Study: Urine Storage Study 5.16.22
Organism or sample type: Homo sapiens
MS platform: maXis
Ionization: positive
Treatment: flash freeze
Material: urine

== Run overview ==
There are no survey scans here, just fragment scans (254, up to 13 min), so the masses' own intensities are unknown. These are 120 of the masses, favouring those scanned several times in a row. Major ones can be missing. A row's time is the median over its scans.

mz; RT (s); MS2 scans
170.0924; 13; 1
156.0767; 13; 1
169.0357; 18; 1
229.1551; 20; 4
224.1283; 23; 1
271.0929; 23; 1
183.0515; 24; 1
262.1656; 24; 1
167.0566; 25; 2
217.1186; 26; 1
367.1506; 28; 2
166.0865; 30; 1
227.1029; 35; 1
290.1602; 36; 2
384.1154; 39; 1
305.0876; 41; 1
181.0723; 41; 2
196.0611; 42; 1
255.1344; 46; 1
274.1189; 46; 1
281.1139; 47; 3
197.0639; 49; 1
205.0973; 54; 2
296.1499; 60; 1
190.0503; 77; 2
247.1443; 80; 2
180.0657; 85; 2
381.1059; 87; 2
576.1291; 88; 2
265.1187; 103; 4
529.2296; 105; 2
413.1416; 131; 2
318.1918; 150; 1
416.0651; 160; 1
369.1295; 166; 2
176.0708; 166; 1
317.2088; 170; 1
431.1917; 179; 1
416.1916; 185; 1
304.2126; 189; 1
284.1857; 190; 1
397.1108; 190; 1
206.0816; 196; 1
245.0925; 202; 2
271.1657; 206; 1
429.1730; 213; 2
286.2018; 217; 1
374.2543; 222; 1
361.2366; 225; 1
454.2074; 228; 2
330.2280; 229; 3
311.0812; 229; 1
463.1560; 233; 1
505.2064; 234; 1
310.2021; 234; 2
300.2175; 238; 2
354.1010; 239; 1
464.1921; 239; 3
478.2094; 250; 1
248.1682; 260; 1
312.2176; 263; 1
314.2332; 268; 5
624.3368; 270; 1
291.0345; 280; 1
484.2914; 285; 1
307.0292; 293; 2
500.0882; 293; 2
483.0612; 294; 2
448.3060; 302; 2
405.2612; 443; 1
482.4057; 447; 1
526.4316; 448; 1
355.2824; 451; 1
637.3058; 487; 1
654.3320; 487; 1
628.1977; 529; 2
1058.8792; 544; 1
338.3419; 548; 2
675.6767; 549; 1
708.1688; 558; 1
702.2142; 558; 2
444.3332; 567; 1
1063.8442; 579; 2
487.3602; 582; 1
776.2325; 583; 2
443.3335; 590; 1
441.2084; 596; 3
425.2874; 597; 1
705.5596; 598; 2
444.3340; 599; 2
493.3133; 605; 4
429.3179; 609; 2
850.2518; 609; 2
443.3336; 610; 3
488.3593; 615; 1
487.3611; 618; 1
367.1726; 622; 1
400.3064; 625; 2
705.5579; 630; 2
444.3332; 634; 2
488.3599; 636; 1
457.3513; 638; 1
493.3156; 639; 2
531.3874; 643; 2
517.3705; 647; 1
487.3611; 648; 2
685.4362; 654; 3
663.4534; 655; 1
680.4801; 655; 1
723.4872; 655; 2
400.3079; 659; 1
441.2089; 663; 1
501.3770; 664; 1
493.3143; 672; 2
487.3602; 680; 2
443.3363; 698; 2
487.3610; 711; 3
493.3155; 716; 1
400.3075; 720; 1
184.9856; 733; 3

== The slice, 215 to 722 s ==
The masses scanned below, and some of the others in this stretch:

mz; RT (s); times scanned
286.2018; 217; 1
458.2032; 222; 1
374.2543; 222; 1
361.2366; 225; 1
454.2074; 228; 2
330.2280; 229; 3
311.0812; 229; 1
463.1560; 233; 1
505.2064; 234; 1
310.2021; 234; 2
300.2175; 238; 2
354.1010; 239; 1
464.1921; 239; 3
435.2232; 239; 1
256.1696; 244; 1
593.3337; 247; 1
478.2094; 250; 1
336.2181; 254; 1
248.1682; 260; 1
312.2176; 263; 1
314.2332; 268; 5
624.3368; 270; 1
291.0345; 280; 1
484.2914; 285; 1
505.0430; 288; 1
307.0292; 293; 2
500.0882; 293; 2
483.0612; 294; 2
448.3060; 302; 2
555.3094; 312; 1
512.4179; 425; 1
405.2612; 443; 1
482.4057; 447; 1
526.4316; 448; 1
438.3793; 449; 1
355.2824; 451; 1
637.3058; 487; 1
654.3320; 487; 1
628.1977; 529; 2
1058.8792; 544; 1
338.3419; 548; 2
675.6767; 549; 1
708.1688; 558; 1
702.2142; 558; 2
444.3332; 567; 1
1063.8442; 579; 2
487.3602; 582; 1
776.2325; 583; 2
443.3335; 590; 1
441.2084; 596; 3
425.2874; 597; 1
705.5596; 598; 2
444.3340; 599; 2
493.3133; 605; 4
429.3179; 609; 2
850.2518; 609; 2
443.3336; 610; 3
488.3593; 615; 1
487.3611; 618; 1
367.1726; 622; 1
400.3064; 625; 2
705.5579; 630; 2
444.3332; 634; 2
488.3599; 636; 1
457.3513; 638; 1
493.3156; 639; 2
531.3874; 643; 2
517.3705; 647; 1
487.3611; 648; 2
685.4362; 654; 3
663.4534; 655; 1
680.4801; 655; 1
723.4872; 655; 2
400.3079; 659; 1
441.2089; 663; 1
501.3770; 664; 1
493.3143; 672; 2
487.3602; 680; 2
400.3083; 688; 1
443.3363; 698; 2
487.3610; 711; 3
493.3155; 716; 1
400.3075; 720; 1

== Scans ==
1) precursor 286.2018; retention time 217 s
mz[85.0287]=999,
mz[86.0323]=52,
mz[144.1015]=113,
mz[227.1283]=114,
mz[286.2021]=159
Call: Composition C15H28NO4+; not identified further. (p = 1.00). Class: Fatty Acyls.
Assigned peaks: 286.2021 = precursor; 227.1283 = C12H19O4+ (loss of C3H9N); 144.1015 = C7H14NO2+ (loss of C8H14O2); 85.0287 = C4H5O2+

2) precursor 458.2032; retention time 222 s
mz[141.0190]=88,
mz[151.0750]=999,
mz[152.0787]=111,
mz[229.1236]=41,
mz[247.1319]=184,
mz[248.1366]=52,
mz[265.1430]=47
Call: Ion C21H32NO10+, likely [M+NH4]+ of C21H28O10; structure open. (p = 0.99). Class: Organooxygen compounds.
Structure candidates for C21H28O10 [M+NH4]+, most likely first: 45% gamma-CEHC glucuronide, Cc1c(OC2OC(C(=O)O)C(O)C(O)C2O)cc2c(c1C)OC(C)(CCC(=O)O)CC2; 55% none of these
Assigned peaks: 265.1430 = C15H21O4+ (loss of C6H11NO6); 151.0750 = C9H11O2+; 141.0190 = C6H5O4+

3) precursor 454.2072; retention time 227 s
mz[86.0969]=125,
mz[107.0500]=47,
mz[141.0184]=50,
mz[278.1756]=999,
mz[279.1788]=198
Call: Ion C22H32NO9+, likely [M+H]+ of C22H31NO9; structure open. (p = 0.99). Class: Organooxygen compounds.
Structure candidates for C22H31NO9 [M+H]+, most likely first: 12% O=C(O)C1OC(Oc2cc(CCCCC(=O)N3CCCCC3)ccc2O)C(O)C(O)C1O (in silico); 10% O=C(O)C1OC(Oc2ccc(CCCCC(=O)N3CCCCC3)cc2O)C(O)C(O)C1O (in silico); 78% none of these
Assigned peaks: 278.1756 = C16H24NO3+ (loss of C6H8O6); 141.0184 = C6H5O4+; 107.0500 = C7H7O+; 86.0969 = C5H12N+

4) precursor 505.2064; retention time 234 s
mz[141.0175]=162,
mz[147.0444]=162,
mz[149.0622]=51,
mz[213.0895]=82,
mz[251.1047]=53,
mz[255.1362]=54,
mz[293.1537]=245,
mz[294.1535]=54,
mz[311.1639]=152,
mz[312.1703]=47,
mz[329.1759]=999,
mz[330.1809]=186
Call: Ion C26H33O10+, likely [M+H]+ of C26H32O10; structure open. (p = 0.93).
Assigned peaks: 329.1759 = C20H25O4+ (loss of C6H8O6); 311.1639 = C20H23O3+ (loss of C6H10O7); 293.1537 = C20H21O2+; 147.0444 = C9H7O2+; 141.0175 = C6H5O4+

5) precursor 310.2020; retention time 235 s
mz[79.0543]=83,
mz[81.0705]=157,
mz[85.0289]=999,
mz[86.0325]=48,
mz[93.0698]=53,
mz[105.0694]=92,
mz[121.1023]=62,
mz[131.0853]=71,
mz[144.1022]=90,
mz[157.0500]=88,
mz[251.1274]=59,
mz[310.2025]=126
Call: Lipid: CAR 10:3 (C17H27NO4, [M+H]+).
Assigned peaks: 310.2025 = precursor; 251.1274 = C14H19O4+ (loss of C3H9N); 157.0500 = C7H9O4+ (loss of C10H19N); 144.1022 = C7H14NO2+ (loss of C10H14O2); 131.0853 = C10H11+ (loss of C7H17NO4); 105.0694 = C8H9+; 93.0698 = C7H9+; 85.0289 = C4H5O2+; 81.0705 = C6H9+; 79.0543 = C6H7+

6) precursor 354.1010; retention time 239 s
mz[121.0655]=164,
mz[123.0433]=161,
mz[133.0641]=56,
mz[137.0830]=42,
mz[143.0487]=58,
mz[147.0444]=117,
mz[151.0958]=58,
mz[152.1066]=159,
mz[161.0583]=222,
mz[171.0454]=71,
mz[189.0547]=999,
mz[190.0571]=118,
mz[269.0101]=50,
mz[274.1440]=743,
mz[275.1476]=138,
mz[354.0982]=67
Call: Ion C16H20NO6S+, likely [M+H]+ of C16H19NO6S; structure open. (p = 0.99).
Structure candidates for C16H19NO6S [M+H]+, most likely first: 8% O=C(C=CC=Cc1ccc(O)c(OS(=O)(=O)O)c1)N1CCCCC1 (in silico); 7% O=C(C=CC=Cc1ccc(OS(=O)(=O)O)c(O)c1)N1CCCCC1 (in silico); 85% none of these
Assigned peaks: 354.0982 = precursor; 274.1440 = C16H20NO3+ (loss of SO3); 189.0547 = C11H9O3+ (loss of C5H11NO3S); 152.1066 = C9H14NO+; 151.0958 = C6H15O4+; 147.0444 = C9H7O2+; 143.0487 = C10H7O+; 133.0641 = C9H9O+; 123.0433 = C7H7O2+; 121.0655 = C8H9O+

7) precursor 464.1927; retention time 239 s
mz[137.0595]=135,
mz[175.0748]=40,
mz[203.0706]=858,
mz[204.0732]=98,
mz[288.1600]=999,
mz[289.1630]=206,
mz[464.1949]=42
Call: Ion C23H30NO9+, likely [M+H]+ of C23H29NO9; structure open. (p = 0.97). Class: Organooxygen compounds.
Structure candidates for C23H29NO9 [M+H]+, most likely first: 21% COc1cc(C=CC=CC(=O)N2CCCCC2)ccc1OC1OC(C(=O)O)C(O)C(O)C1O (in silico); 3% COc1ccc(C=CC=CC(=O)N2CCCCC2)cc1OC1OC(C(=O)O)C(O)C(O)C1O (in silico); 76% none of these
Assigned peaks: 464.1949 = precursor; 288.1600 = C17H22NO3+ (loss of C6H8O6); 203.0706 = C12H11O3+; 175.0748 = C11H11O2+; 137.0595 = C8H9O2+

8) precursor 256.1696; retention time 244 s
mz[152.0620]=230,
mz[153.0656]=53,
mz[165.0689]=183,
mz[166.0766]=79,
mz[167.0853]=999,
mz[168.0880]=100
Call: Composition C17H22NO+; not identified further. (p = 1.00). Class: Benzene and substituted derivatives.
Assigned peaks: 167.0853 = C13H11+ (loss of C4H11NO); 152.0620 = C12H8+•

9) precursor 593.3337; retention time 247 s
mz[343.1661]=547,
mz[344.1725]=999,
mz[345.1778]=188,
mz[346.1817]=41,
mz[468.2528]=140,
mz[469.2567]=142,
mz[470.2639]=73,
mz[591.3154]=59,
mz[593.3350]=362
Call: Ion C33H45N4O6+, likely [M+H]+ of C33H44N4O6; structure open. (p = 0.88). Class: Tetrapyrroles and derivatives.
Structure candidates for C33H44N4O6 [M+H]+, most likely first: 12% CCC1=C(C)C(=O)NC1CC1=NC(=Cc2[nH]c(CC3NC(=O)C(CC)C3C)c(C)c2CCC(=O)O)C(CCC(=O)O)=C1C (in silico); 4% CCC=C(C)C(Cc1[nH]c(C=C2N=C(CC3NC(=O)C(C)=C3CC)C(C)=C2CCC(=O)O)c(CCC(=O)O)c1C)NC=O; 84% none of these
Assigned peaks: 593.3350 = precursor; 470.2639 = C26H36N3O5+ (loss of C7H9NO); 469.2567 = C26H35N3O5+•; 468.2528 = C31H34NO3+; 344.1725 = C19H24N2O4+•; 343.1661 = C19H23N2O4+

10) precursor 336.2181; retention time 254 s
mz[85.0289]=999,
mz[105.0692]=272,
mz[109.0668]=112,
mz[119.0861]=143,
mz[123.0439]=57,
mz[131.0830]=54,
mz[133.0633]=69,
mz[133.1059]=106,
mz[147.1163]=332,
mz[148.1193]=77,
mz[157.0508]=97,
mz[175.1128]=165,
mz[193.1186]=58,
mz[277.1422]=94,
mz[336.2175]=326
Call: Composition C19H30NO4+; not identified further. (p = 1.00). Class: Fatty Acyls.
Assigned peaks: 336.2175 = precursor; 175.1128 = C12H15O+ (loss of C7H15NO3); 147.1163 = C11H15+ (loss of C8H15NO4); 123.0439 = C7H7O2+; 119.0861 = C9H11+; 105.0692 = C8H9+; 85.0289 = C4H5O2+

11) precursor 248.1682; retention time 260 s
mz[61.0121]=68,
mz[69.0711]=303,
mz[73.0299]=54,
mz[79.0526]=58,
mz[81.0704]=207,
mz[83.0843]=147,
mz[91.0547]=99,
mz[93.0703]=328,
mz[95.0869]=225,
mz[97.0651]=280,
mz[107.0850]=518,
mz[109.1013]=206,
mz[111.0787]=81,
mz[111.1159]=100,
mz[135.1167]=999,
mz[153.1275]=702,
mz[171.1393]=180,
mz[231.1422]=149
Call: Composition C12H26NO2S+; not identified further. Another ion of the same compound would help confirm this. (p = 0.97).
Assigned peaks: 231.1422 = C12H23O2S+ (loss of NH3); 153.1275 = C10H17O+; 135.1167 = C10H15+; 109.1013 = C8H13+; 107.0850 = C8H11+; 97.0651 = C6H9O+; 93.0703 = C7H9+; 91.0547 = C7H7+; 81.0704 = C6H9+

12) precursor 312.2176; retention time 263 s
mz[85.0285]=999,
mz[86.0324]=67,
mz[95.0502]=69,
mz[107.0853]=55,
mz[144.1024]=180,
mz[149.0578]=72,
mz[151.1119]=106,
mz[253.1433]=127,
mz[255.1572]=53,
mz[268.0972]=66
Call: CAR 10:2, C17H29NO4, [M+H]+; acylcarnitine by its class-specific fragments.
Assigned peaks: 253.1433 = C14H21O4+ (loss of C3H9N); 151.1119 = C10H15O+ (loss of C7H15NO3); 144.1024 = C7H14NO2+ (loss of C10H16O2); 107.0853 = C8H11+; 95.0502 = C6H7O+; 85.0285 = C4H5O2+

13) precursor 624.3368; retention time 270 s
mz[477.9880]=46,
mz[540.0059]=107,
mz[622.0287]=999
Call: Best ion formula, uncertain: C32H50NO11+. This scan alone may not settle the call. Some main peaks are unassigned, so the spectrum may be mixed.

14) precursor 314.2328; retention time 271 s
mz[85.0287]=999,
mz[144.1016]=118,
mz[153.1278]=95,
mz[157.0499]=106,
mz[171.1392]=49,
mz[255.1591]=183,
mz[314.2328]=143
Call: Fragments are those of a acylcarnitine. Mass fits CAR 10:1, C17H31NO4, as [M+H]+.
Assigned peaks: 314.2328 = precursor; 255.1591 = C14H23O4+ (loss of C3H9N); 157.0499 = C7H9O4+ (loss of C10H23N); 153.1278 = C10H17O+ (loss of C7H15NO3); 144.1016 = C7H14NO2+ (loss of C10H18O2); 85.0287 = C4H5O2+

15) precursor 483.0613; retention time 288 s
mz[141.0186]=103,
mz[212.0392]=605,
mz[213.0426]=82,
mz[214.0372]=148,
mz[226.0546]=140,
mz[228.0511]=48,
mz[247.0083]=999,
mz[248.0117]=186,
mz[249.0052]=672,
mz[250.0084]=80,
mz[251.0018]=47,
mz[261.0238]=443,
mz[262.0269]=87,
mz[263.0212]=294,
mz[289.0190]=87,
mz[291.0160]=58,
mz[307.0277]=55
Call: Best ion formula, uncertain: C22H21Cl2O8+. Another ion of the same compound would help confirm this. (p = 0.89).
Assigned peaks: 289.0190 = C16H11Cl2O+ (loss of C6H10O7); 261.0238 = C15H11Cl2+; 251.0018 = C13H9Cl2O+; 247.0083 = C14H9Cl2+; 226.0546 = C15H11Cl+•; 212.0392 = C14H9Cl+•; 141.0186 = C6H5O4+

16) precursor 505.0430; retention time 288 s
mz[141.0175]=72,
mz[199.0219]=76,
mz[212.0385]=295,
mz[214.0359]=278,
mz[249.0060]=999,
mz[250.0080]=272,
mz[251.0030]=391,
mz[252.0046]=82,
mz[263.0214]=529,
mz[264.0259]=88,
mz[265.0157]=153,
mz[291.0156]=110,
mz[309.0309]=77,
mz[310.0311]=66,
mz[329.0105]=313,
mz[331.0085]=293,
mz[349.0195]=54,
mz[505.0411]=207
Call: Ion C22H20Cl2NaO8+, likely [M+Na]+ of C22H20Cl2O8; structure open. Another ion of the same compound would help confirm this. (p = 0.80).
Assigned peaks: 505.0411 = precursor; 349.0195 = C21H11Cl2O+; 331.0085 = C21H9Cl2+; 329.0105 = C16H12Cl2NaO2+ (loss of C6H8O6); 309.0309 = C18H10ClO3+; 291.0156 = C10H14Cl2NaO4+; 265.0157 = C12H12Cl2NaO+; 251.0030 = C13H9Cl2O+; 249.0060 = C8H12Cl2NaO3+; 212.0385 = C14H9Cl+•; 199.0219 = C6H8NaO6+; 141.0175 = C6H5O4+

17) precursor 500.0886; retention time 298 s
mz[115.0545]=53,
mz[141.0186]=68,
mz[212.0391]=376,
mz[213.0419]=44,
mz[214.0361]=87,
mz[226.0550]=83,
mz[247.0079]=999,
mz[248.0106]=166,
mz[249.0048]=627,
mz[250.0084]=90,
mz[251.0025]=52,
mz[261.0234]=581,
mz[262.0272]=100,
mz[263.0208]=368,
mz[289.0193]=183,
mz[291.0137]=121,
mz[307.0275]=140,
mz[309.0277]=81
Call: Composition C22H24Cl2NO8+; not identified further. (p = 0.91).
Assigned peaks: 291.0137 = C13H7O8+; 289.0193 = C16H11Cl2O+; 261.0234 = C15H11Cl2+; 251.0025 = C13H9Cl2O+; 247.0079 = C14H9Cl2+; 212.0391 = C14H9Cl+•; 141.0186 = C6H5O4+; 115.0545 = C9H7+

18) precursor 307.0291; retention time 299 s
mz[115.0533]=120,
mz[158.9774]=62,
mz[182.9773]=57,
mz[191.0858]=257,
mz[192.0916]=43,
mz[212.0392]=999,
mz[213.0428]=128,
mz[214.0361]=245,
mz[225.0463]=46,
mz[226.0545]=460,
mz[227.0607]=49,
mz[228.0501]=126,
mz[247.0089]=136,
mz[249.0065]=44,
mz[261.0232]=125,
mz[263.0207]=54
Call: Ion C16H13Cl2O2+, likely [M+H]+ of C16H12Cl2O2; structure open. (p = 0.88).
Assigned peaks: 261.0232 = C15H11Cl2+ (loss of CH2O2); 226.0545 = C15H11Cl+•; 225.0463 = C15H10Cl+ (loss of CH3ClO2); 212.0392 = C14H9Cl+•; 191.0858 = C15H11+ (loss of CH2Cl2O2); 182.9773 = C9H5Cl2+ (loss of C7H8O2)

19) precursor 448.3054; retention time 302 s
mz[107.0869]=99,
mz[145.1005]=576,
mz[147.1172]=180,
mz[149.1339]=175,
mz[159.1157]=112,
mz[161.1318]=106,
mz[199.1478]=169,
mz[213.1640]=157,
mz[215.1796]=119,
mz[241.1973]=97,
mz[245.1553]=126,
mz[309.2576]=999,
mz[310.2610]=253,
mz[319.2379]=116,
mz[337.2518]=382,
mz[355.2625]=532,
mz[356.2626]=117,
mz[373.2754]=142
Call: Composition C26H42NO5+; not identified further. (p = 1.00).
Assigned peaks: 355.2625 = C24H35O2+ (loss of C2H7NO3); 337.2518 = C24H33O+; 309.2576 = C23H33+ (loss of C3H9NO5); 215.1796 = C16H23+; 213.1640 = C16H21+; 199.1478 = C15H19+; 161.1318 = C12H17+; 147.1172 = C11H15+; 145.1005 = C11H13+

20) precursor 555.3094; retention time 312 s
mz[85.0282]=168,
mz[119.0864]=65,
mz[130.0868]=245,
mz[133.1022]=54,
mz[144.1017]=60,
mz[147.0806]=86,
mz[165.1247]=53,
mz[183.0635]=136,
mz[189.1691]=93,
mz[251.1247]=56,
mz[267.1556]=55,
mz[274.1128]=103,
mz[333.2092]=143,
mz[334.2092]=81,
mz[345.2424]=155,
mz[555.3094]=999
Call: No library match. No confident formula. By mass alone: 144.1017 C7H14NO2+, 130.0868 C6H12NO2+, 85.0282 C4H5O2+.

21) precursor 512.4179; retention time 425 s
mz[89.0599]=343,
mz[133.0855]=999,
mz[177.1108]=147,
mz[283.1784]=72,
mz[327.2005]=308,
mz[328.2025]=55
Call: Ion C26H58NO8+, likely [M+NH4]+ of C26H54O8; structure open. (p = 0.93). Class: Organooxygen compounds.
Structure candidates for C26H54O8 [M+NH4]+, most likely first: 38% Dodecylheptaglycol, CCCCCCCCCCCCOCCOCCOCCOCCOCCOCCOCCO; 4% CCCCCCCCCCC(C)OCCOCCOCCOCCOCCOCCOCCO (in silico); 4% CCCCCCCC(CCCC)OCCOCCOCCOCCOCCOCCOCCO; 54% none of these
Assigned peaks: 133.0855 = C6H13O3+; 89.0599 = C4H9O2+

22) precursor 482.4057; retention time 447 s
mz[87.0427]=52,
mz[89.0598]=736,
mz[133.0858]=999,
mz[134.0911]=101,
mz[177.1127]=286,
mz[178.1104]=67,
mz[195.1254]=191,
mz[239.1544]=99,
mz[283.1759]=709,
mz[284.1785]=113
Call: Ion C25H56NO7+, likely [M+NH4]+ of C25H52O7; structure open. (p = 0.91).
Structure candidates for C25H52O7 [M+NH4]+, most likely first: 28% CCCCCCCCCCCCCOCCOCCOCCOCCOCCOCCO; 6% CCCCCCCCCCCC(C)OCCOCCOCCOCCOCCOCCO (in silico); 66% none of these
Assigned peaks: 283.1759 = C12H27O7+ (loss of C13H29N); 195.1254 = C11H17NO2+•

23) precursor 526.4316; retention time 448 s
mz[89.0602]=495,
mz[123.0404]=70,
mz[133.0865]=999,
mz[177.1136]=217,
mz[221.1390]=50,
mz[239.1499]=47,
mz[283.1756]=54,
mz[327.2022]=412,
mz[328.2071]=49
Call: Ion C27H60NO8+, likely [M+NH4]+ of C27H56O8; structure open. (p = 0.98). Class: Organooxygen compounds.
Structure candidates for C27H56O8 [M+NH4]+, most likely first: 19% CCCCCCCCCCCCCOCCOCCOCCOCCOCCOCCOCCO; 10% CCCCCCCCCCCC(C)OCCOCCOCCOCCOCCOCCOCCO (in silico); 71% none of these
Assigned peaks: 327.2022 = C14H31O8+ (loss of C13H29N); 283.1756 = C12H27O7+; 239.1499 = C10H23O6+

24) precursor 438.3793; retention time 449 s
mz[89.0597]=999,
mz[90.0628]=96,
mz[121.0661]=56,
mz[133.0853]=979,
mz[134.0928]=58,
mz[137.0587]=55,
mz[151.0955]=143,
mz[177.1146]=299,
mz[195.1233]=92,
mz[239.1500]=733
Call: Ion C23H52NO6+, likely [M+NH4]+ of C23H48O6; structure open. (p = 0.88). Class: Organooxygen compounds.
Structure candidates for C23H48O6 [M+NH4]+, most likely first: 20% 2-[2-[2-[2-(2-tridecoxyethoxy)ethoxy]ethoxy]ethoxy]ethanol, CCCCCCCCCCCCCOCCOCCOCCOCCOCCO; 11% CCCCCCCCCCCC(C)OCCOCCOCCOCCOCCO (in silico); 69% none of these
Assigned peaks: 239.1500 = C10H23O6+ (loss of C13H29N); 195.1233 = C8H19O5+

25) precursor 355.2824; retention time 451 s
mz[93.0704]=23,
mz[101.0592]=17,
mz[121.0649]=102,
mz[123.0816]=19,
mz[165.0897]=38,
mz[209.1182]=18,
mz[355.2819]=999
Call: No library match. No confident formula. By mass alone: 121.0649 C8H9O+, 93.0704 C7H9+.

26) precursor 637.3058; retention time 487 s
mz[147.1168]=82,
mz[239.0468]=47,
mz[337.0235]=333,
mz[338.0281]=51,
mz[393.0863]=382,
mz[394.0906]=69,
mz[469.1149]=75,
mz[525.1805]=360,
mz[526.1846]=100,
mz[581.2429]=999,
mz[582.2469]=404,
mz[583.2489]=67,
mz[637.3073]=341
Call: Best ion formula, uncertain: C33H51O8P2+. (p = 0.58).
Structure candidates for C33H50O8P2 [M+H]+, most likely first: 47% CC(C)(C)c1ccc(OP2(=O)OCC3(CO2)COP(=O)(Oc2ccc(C(C)(C)C)cc2C(C)(C)C)OC3)c(C(C)(C)C)c1; 53% none of these
Assigned peaks: 637.3073 = precursor; 581.2429 = C29H43O8P2+ (loss of C4H8); 525.1805 = C25H35O8P2+ (loss of C8H16); 393.0863 = C15H23O8P2+; 337.0235 = C11H15O8P2+; 239.0468 = C11H12O4P+; 147.1168 = C11H15+

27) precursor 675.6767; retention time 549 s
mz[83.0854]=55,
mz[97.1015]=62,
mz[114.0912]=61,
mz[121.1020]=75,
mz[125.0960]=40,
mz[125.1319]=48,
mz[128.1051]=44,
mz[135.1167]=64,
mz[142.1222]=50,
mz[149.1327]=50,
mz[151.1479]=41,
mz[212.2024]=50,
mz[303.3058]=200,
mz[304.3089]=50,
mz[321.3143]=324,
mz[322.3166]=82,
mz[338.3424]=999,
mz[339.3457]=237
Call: Composition C44H87N2O2+; not identified further. (p = 0.99). Class: Fatty Acyls.
Assigned peaks: 338.3424 = C22H44NO+; 303.3058 = C22H39+; 151.1479 = C11H19+; 149.1327 = C11H17+; 142.1222 = C8H16NO+; 135.1167 = C10H15+; 125.1319 = C9H17+; 125.0960 = C8H13O+; 121.1020 = C9H13+; 114.0912 = C6H12NO+; 97.1015 = C7H13+; 83.0854 = C6H11+

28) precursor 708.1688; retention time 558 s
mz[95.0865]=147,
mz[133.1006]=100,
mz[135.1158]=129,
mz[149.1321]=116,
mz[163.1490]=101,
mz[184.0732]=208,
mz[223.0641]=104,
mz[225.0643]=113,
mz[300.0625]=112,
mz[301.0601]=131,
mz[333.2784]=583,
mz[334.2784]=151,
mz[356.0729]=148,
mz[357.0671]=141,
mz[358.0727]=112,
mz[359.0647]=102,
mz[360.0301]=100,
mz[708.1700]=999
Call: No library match. No confident formula. By mass alone: 149.1321 C11H17+.

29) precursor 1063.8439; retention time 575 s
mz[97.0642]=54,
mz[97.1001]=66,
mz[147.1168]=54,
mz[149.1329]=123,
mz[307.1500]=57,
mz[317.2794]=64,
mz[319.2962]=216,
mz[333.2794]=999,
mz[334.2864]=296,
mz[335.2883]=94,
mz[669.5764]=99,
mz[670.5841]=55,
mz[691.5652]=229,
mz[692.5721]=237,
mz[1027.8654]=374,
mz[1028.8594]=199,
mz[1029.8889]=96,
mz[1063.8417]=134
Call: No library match. No confident formula. Mass differences fit HCl to 1027.8654. By mass alone: 149.1329 C11H17+, 147.1168 C11H15+.

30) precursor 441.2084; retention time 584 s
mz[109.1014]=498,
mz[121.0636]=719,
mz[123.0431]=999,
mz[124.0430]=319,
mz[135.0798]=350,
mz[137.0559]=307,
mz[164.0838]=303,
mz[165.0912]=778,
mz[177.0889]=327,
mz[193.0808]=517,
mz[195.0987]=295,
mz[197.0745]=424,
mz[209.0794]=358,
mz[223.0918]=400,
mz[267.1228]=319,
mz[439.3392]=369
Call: Ion C19H30FN6O3S+; neutral C19H29FN6O3S, RDBE 8; structure open.
Assigned peaks: 267.1228 = C7H19N6O3S+ (loss of C12H11F); 197.0745 = C9H13N2OS+; 195.0987 = C7H11N6O+; 193.0808 = C7H14FN2OS+; 164.0838 = C5H11FN3O2+; 124.0430 = C3H10NO2S+; 109.1014 = C8H13+

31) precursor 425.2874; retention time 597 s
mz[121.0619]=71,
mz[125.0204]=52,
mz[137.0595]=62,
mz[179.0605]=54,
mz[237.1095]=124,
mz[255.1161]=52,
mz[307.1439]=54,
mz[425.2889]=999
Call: Best ion formula, uncertain: C22H42NaO6+. (p = 0.62).
Assigned peaks: 425.2889 = precursor; 237.1095 = C11H18NaO4+ (loss of C11H24O2); 137.0595 = C8H9O2+; 125.0204 = C4H6NaO3+; 121.0619 = C6H10NaO+

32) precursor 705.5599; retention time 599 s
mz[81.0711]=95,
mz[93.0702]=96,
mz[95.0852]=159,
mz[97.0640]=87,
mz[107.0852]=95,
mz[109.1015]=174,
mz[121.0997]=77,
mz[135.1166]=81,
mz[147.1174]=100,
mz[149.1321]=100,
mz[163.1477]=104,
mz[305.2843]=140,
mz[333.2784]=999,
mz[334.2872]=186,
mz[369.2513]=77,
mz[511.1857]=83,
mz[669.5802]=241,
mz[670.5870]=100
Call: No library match. No confident formula. By mass alone: 147.1174 C11H15+, 135.1166 C10H15+, 109.1015 C8H13+, 107.0852 C8H11+, 95.0852 C7H11+, 93.0702 C7H9+.

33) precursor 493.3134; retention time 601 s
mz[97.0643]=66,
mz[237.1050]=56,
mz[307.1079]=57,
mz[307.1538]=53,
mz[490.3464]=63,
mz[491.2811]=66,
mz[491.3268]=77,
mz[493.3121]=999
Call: Best ion formula, uncertain: C26H46NaO7+. Another ion of the same compound would help confirm this.

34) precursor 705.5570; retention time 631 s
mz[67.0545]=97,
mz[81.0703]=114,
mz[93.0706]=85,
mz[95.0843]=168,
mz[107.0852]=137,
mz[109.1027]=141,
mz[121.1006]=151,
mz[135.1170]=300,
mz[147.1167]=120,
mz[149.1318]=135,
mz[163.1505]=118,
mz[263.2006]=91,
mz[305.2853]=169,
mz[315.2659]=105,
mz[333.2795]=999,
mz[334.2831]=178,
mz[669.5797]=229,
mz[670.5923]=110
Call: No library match. No confident formula. Mass differences fit HCl to 669.5797. By mass alone: 147.1167 C11H15+, 135.1170 C10H15+, 107.0852 C8H11+, 81.0703 C6H9+, 67.0545 C5H7+.

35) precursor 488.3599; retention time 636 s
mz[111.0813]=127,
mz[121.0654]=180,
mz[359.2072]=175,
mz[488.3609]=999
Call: Composition C26H50NO7+; not identified further. This scan alone may not settle the call. (p = 0.92).
Assigned peaks: 488.3609 = precursor; 359.2072 = C18H31O7+ (loss of C8H19N); 121.0654 = C8H9O+; 111.0813 = C7H11O+

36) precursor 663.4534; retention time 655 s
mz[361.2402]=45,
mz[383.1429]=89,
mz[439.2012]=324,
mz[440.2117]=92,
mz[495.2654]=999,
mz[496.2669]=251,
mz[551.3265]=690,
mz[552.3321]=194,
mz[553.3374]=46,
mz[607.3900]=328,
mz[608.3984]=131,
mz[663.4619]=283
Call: Level 2: Tris(2,4-di-tert-butylphenyl)phosphate | C42H63O4P | [M+H]+ | C(C)(C)(C)c1ccc(OP(=O)(Oc2ccc(C(C)(C)C)cc2C(C)(C)C)Oc2ccc(C(C)(C)C)cc2C(C)(C)C)c(C(C)(C)C)c1.
Assigned peaks: 663.4619 = precursor; 608.3984 = C38H57O4P+•; 607.3900 = C38H56O4P+ (loss of C4H8); 495.2654 = C30H40O4P+ (loss of C12H24)

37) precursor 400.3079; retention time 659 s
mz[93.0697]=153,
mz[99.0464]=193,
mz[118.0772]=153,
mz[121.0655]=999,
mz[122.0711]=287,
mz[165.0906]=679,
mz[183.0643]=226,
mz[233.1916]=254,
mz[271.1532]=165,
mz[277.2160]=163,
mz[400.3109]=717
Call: Ion C22H42NO5+, likely [M+NH4]+ of C22H38O5; structure open. (p = 0.94).
Structure candidates for C22H38O5 [M+NH4]+, most likely first: 41% Triton X-45(n=4), CC(C)(C)CC(C)(C)c1ccc(OCCOCCOCCOCCO)cc1; 59% none of these
Assigned peaks: 165.0906 = C10H13O2+; 121.0655 = C8H9O+; 118.0772 = C9H10+•; 93.0697 = C7H9+

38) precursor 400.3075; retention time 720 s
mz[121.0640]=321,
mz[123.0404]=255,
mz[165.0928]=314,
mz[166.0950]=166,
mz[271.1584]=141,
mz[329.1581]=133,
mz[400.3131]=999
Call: Composition C22H42NO5+; not identified further. This scan alone may not settle the call.

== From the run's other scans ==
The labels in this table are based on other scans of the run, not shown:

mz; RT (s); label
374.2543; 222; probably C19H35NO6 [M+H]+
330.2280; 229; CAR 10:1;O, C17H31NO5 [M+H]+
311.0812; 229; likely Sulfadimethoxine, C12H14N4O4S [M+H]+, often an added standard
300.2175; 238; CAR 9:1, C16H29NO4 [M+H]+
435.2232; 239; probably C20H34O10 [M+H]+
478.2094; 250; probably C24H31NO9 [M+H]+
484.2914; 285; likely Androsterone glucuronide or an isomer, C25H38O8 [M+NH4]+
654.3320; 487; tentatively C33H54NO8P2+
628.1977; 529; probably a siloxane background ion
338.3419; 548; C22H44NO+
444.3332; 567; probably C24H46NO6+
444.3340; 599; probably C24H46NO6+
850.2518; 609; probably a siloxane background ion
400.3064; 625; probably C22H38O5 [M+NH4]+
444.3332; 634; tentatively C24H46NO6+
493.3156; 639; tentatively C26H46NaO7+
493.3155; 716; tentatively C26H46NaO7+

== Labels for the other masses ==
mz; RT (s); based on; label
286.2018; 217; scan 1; C15H28NO4+
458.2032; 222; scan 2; probably C21H28O10 [M+NH4]+
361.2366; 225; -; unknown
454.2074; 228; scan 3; probably C22H31NO9 [M+H]+
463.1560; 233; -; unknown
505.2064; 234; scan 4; probably C26H32O10 [M+H]+
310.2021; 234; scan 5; CAR 10:3, C17H27NO4 [M+H]+
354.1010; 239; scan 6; probably C16H19NO6S [M+H]+
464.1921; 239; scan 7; probably C23H29NO9 [M+H]+
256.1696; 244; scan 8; C17H22NO+
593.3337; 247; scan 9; probably C33H44N4O6 [M+H]+
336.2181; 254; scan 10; C19H30NO4+
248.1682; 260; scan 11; probably C12H26NO2S+
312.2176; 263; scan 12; CAR 10:2, C17H29NO4 [M+H]+
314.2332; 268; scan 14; CAR 10:1, C17H31NO4 [M+H]+
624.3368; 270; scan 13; tentatively C32H50NO11+ (the spectrum may be mixed)
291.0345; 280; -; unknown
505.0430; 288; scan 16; probably C22H20Cl2O8 [M+Na]+
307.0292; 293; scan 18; probably C16H12Cl2O2 [M+H]+
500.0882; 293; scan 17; C22H24Cl2NO8+
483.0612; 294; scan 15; tentatively C22H21Cl2O8+
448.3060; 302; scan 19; C26H42NO5+
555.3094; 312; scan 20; unknown
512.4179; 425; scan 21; probably C26H54O8 [M+NH4]+
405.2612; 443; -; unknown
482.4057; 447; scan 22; probably C25H52O7 [M+NH4]+
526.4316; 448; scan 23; probably C27H56O8 [M+NH4]+
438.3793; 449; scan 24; probably C23H48O6 [M+NH4]+
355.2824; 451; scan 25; unknown
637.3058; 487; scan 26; tentatively C33H51O8P2+
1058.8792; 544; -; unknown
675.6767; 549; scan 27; C44H87N2O2+
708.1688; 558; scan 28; unknown
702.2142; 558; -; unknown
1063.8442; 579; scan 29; unknown
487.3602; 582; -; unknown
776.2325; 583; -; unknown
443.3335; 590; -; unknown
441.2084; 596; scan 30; C19H30FN6O3S+
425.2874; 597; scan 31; tentatively C22H42NaO6+
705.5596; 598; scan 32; unknown
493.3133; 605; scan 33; tentatively C26H46NaO7+
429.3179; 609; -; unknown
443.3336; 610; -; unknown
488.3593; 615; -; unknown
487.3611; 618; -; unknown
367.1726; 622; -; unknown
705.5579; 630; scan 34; unknown
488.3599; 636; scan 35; probably C26H50NO7+
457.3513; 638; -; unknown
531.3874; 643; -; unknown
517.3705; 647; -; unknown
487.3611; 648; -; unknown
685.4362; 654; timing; probably [M+Na]+ of the molecule that gives 663.4534 (putatively Tris(2,4-di-tert-butylphenyl)phosphate), usually a lab contaminant
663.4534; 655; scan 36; putatively Tris(2,4-di-tert-butylphenyl)phosphate, C42H63O4P [M+H]+, usually a lab contaminant
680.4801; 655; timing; probably [M+NH4]+ of the molecule that gives 663.4534 (putatively Tris(2,4-di-tert-butylphenyl)phosphate), usually a lab contaminant
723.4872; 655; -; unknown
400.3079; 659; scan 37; probably C22H38O5 [M+NH4]+
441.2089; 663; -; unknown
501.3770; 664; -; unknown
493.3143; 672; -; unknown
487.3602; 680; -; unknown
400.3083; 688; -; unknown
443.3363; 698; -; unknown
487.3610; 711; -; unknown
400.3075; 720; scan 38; probably C22H42NO5+

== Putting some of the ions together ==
- At 655 s, 3 masses probably come from one molecule, putatively Tris(2,4-di-tert-butylphenyl)phosphate (C42H63O4P), usually a lab contaminant: 663.4534 [M+H]+, 685.4362 [M+Na]+ and 680.4801 [M+NH4]+.